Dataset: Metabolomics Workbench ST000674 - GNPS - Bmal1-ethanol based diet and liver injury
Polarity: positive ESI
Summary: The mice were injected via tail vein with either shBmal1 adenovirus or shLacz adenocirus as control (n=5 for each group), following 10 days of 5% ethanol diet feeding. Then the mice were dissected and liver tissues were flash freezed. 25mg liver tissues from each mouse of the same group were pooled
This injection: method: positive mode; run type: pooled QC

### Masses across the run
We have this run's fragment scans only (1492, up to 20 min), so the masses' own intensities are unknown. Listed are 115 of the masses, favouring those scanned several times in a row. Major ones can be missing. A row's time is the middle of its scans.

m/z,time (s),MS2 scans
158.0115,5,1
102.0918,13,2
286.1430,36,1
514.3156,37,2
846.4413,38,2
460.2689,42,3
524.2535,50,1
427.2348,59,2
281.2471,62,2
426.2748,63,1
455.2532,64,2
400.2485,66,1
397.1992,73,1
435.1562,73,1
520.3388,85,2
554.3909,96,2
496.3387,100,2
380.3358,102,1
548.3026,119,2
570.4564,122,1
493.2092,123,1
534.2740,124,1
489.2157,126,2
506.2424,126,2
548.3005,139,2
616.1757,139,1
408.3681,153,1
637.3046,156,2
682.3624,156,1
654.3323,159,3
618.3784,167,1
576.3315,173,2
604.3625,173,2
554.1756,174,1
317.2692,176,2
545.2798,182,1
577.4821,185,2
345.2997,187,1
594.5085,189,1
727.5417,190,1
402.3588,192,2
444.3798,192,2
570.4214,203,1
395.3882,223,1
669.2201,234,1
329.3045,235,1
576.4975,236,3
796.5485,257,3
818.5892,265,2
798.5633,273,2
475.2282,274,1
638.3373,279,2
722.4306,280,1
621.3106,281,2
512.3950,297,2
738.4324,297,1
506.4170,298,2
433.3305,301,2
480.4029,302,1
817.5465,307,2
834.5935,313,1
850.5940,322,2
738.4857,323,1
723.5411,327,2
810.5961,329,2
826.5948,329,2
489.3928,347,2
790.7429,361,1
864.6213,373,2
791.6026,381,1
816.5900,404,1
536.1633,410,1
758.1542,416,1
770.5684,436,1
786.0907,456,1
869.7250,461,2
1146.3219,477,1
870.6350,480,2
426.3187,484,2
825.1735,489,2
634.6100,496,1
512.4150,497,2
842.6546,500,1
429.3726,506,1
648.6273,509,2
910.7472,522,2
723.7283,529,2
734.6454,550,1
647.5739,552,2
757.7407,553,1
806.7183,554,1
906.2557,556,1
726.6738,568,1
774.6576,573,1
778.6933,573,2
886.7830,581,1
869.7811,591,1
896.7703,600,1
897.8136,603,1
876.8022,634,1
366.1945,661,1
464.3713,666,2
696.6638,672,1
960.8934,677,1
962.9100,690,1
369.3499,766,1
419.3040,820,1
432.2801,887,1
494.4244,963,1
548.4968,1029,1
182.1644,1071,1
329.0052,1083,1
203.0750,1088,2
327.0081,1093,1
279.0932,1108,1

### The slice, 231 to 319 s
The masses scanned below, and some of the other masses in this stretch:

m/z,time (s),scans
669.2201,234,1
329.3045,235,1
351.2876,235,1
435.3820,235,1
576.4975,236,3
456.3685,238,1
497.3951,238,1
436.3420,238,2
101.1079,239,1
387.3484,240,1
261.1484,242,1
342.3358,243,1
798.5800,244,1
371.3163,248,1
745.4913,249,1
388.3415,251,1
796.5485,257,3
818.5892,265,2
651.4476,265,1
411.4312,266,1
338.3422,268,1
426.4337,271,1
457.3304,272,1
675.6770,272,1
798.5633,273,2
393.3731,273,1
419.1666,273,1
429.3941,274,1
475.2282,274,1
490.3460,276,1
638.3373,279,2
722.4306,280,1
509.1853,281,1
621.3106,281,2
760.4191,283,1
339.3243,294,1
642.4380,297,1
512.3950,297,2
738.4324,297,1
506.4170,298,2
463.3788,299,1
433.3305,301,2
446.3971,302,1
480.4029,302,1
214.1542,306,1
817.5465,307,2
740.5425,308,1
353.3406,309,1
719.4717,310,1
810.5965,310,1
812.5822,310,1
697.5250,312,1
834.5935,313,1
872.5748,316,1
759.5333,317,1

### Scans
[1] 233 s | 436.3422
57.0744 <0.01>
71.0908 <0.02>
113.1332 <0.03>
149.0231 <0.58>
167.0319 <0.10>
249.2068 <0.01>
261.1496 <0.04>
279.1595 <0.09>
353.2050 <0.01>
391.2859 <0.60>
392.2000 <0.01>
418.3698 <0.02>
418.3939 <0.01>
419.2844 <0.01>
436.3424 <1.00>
Ion C26H46NO4+, likely [M+NH4]+ of C26H42O4; structure open. Confidence 0.94. Class: Benzene and substituted derivatives.

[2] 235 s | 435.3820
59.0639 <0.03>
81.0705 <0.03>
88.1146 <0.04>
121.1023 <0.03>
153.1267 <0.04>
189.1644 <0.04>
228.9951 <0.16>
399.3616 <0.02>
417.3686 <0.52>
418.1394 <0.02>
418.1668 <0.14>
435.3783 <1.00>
By mass alone: 121.1023 C9H13+, 81.0705 C6H9+.

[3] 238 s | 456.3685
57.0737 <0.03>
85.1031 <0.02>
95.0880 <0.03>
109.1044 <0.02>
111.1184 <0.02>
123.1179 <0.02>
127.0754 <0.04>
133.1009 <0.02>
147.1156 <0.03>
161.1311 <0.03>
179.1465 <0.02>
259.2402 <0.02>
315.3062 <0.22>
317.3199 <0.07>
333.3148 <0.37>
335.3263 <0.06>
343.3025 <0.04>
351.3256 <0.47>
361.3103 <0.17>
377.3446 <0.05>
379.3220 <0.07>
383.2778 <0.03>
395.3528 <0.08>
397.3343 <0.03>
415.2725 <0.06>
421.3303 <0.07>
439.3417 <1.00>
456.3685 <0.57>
Ion C26H50NO5+, likely [M+NH4]+ of C26H46O5; structure open. Confidence 0.99.
Candidates for C26H46O5 [M+NH4]+, with the chance of each:
CCCCCCCCCCCCCCCCCC=C1CC(CO)(COC(C)=O)OC1=O (46%)
other (54%)

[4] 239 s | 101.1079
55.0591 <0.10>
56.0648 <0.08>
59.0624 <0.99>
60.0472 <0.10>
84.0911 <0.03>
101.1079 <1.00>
Best ion formula, uncertain: C5H13N2+. Possibly formed in the source.

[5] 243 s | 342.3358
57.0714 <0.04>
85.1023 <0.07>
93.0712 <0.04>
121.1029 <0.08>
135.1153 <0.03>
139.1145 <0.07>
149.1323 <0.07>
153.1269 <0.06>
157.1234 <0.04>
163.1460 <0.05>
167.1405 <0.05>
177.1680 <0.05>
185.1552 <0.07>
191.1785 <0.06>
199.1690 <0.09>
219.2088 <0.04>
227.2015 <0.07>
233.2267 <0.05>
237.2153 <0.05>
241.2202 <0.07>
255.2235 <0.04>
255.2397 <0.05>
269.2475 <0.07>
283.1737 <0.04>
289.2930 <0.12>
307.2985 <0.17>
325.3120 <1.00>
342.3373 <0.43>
Composition C21H44NO2+; not identified further. A better scan would help confirm this. Confidence 0.92.

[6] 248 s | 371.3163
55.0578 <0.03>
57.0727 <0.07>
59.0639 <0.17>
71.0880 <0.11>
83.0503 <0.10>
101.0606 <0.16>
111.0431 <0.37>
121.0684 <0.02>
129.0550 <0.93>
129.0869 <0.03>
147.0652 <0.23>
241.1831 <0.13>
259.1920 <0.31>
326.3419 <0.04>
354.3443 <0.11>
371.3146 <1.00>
Best ion formula, uncertain: C22H43O4+. Another ion of the same compound would help confirm this. Confidence 0.66.

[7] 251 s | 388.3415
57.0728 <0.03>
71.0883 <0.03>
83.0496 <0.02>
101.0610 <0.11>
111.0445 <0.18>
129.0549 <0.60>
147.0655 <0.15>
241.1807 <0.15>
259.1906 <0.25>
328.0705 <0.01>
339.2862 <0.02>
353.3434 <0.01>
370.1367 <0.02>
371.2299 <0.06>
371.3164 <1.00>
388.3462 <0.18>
Composition C22H46NO4+; not identified further. Confidence 1.00.

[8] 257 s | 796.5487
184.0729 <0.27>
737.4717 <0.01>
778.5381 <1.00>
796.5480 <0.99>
Best ion formula, uncertain: C44H79NO9P+. Confidence 0.58.

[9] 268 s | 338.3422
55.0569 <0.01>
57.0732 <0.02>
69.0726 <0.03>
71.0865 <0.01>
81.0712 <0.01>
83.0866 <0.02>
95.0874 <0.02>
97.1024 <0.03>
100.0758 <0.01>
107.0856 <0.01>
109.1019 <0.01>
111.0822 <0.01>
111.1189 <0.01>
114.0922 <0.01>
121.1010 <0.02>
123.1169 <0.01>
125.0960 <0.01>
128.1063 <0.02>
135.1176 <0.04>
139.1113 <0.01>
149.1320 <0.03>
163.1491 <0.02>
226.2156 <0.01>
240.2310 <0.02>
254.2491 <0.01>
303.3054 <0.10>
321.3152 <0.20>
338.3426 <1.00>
Composition C22H44NO+; not identified further. Confidence 1.00.

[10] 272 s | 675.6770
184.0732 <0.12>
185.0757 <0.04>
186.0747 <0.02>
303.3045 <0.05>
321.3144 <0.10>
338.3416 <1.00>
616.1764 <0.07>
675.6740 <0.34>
Composition C44H87N2O2+; not identified further. Confidence 0.98.

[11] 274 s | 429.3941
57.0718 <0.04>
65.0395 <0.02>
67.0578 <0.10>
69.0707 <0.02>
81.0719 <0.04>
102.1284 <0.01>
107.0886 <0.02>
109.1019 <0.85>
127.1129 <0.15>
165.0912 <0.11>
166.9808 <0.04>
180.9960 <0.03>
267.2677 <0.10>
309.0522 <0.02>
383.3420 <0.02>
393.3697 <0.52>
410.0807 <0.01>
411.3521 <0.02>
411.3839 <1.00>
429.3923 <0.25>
Ion C26H53O4+, likely [M+H]+ of C26H52O4; structure open. Confidence 1.00.

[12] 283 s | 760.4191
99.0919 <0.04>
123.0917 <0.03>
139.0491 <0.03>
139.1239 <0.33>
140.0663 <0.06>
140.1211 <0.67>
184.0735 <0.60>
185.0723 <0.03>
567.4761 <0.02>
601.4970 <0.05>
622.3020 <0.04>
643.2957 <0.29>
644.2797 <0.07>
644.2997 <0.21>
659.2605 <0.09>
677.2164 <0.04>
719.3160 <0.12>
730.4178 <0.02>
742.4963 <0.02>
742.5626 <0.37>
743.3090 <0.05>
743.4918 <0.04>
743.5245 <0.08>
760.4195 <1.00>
By mass alone: 139.1239 C8H15N2+, 99.0919 C5H11N2+.

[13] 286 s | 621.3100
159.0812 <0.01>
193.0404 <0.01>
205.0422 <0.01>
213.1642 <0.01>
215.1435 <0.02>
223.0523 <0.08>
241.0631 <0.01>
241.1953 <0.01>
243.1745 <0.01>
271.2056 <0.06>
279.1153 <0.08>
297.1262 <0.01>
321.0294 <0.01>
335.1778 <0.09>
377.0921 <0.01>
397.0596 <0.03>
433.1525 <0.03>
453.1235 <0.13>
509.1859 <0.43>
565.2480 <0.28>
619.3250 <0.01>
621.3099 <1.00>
Ion C33H51O7P2+, likely [M+H]+ of C33H50O7P2; structure open. Confidence 0.95.

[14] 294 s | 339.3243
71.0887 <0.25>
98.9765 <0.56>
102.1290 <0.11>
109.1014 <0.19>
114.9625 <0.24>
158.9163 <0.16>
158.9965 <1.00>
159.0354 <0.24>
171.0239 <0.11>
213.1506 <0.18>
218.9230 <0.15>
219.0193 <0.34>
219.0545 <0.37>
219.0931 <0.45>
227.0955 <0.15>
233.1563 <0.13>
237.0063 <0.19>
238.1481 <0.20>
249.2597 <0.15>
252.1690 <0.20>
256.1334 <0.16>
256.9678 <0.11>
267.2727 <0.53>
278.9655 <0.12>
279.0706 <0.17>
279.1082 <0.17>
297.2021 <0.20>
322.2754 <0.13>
By mass alone: 109.1014 C8H13+.

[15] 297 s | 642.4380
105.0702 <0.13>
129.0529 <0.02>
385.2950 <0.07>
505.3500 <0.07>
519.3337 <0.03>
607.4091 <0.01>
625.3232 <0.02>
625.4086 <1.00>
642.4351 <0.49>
Best ion formula, uncertain: C38H60NO7+. Confidence 0.51.
Candidates for C38H56O7 [M+NH4]+, with the chance of each:
CCCCCCCCCCCCCCCC(=O)OCC(O)C1OC(c2ccc(C)cc2)OC2COC(c3ccc(C)cc3)OC21 (in silico) (10%)
other (90%)

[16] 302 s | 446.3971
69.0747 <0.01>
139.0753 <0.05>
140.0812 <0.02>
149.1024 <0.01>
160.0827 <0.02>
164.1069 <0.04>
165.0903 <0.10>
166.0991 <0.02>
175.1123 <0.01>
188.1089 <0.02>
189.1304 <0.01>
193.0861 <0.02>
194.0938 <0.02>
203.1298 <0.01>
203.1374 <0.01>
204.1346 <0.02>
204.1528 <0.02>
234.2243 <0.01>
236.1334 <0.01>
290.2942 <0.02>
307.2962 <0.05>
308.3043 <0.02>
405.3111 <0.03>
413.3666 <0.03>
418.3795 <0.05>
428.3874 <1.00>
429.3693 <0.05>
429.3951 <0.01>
Formula candidates: C29H52NO2+, score 0.85. The first would be C29H51NO2 as [M+H]+. Precursor loses H2O to 428.3874.

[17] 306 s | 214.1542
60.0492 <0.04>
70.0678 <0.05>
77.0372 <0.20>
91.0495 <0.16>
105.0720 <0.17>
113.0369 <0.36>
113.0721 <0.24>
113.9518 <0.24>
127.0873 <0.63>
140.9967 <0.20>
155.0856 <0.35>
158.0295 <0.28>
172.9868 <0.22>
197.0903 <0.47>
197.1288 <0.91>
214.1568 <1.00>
Best ion formula, uncertain: C10H20N3O2+. This spectrum alone may not be enough to confirm it.

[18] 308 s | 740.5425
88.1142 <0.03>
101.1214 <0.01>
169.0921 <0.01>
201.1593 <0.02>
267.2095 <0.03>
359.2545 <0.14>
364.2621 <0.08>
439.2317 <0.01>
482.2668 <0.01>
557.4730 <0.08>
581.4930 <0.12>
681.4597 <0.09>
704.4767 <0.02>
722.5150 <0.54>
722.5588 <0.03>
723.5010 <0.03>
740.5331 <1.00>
Formula candidates: C43H75NNaO7+, score 0.09.

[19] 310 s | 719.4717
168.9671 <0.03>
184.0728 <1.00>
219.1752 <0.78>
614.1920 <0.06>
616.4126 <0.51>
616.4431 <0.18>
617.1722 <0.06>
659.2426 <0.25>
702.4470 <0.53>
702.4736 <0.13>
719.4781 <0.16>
Formula candidates: C42H63N4O6+, score 0.13. Precursor loses NH3 to 702.4470.

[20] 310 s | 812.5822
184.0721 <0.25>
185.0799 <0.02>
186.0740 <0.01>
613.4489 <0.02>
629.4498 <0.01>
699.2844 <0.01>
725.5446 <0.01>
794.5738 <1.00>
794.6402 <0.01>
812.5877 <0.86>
Ion C45H83NO9P+, likely [M+H]+ of C45H82NO9P; structure open. Confidence 0.87. Class: Glycerophospholipids.

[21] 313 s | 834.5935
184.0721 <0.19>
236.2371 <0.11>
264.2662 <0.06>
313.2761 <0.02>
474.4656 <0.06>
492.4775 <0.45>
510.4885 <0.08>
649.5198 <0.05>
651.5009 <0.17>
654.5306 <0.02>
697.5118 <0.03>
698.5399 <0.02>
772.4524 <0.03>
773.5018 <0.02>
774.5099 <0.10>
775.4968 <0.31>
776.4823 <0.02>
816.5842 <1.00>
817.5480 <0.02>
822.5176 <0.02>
A weak lead: Hex2Cer 32:1;O2, C44H83NO13, [M+H]+. Confidence 0.55.

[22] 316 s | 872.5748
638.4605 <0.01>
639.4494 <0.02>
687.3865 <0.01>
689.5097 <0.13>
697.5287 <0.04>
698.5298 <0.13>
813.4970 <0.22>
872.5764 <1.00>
Best ion formula, uncertain: C48H84NNaO9P+. A better scan would help confirm this. Confidence 0.81.

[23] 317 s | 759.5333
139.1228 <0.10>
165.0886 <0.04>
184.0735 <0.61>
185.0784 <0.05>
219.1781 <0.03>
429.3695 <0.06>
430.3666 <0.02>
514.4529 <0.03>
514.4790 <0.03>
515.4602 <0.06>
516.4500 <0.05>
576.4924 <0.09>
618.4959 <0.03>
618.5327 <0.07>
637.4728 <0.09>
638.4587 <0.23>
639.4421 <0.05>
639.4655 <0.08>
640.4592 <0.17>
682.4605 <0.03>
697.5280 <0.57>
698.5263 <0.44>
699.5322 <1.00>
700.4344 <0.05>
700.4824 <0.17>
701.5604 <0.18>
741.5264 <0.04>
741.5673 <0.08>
Formula candidates: C47H71N2O6+, score 0.17. By mass alone: 139.1228 C8H15N2+.

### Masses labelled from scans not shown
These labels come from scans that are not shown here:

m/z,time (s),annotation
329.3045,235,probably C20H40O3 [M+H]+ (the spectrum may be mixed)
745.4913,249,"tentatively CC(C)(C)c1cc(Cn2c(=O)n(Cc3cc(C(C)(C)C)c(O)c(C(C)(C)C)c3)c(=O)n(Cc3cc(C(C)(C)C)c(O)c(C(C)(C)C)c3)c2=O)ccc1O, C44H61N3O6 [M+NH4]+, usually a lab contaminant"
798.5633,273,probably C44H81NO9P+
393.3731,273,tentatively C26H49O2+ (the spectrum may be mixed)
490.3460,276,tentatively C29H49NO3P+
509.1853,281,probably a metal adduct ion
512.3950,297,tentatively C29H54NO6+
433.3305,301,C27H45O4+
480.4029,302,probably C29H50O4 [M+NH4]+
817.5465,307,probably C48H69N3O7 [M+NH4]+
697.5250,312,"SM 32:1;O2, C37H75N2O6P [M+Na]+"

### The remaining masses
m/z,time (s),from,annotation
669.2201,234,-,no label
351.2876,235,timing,probably [M+Na]+ of the molecule that gives 329.3045 (C20H40O3)
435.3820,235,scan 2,no label
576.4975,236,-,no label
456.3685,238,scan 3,probably C26H46O5 [M+NH4]+
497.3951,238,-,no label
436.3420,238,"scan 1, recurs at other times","probably C26H42O4 [M+NH4]+ (perhaps background, or a peak's tail)"
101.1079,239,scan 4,tentatively C5H13N2+
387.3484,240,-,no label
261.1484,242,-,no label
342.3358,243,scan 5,probably C21H44NO2+
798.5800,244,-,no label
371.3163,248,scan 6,tentatively C22H43O4+
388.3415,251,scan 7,C22H46NO4+
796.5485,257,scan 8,tentatively C44H79NO9P+
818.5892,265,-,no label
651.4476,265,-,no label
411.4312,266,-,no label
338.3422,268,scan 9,C22H44NO+
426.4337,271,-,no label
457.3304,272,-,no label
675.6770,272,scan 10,C44H87N2O2+
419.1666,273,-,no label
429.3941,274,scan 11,probably C26H52O4 [M+H]+
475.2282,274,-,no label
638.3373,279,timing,probably [M+NH4]+ of the molecule that gives 621.3106 (C33H50O7P2)
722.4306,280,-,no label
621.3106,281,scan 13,probably C33H50O7P2 [M+H]+
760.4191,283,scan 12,no label
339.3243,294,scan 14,no label
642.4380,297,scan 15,tentatively C38H60NO7+
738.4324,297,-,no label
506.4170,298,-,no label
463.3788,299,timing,probably [M+H]+ of the molecule that gives 480.4029 (C29H50O4)
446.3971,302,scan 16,no label
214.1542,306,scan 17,tentatively C10H20N3O2+
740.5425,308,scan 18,no label
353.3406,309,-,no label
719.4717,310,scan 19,no label
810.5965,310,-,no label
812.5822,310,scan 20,probably C45H82NO9P [M+H]+
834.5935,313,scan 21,"tentatively Hex2Cer 32:1;O2, C44H83NO13 [M+H]+"
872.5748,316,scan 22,tentatively C48H84NNaO9P+
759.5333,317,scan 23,no label

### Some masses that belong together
- At 235 s, 2 masses probably come from one molecule, C20H40O3: 329.3045 [M+H]+ and 351.2876 [M+Na]+.
- At 281 s, 2 masses probably come from one molecule, C33H50O7P2: 621.3106 [M+H]+ and 638.3373 [M+NH4]+.
- At 302 s, 2 masses probably come from one molecule, C29H50O4: 480.4029 [M+NH4]+ and 463.3788 [M+H]+.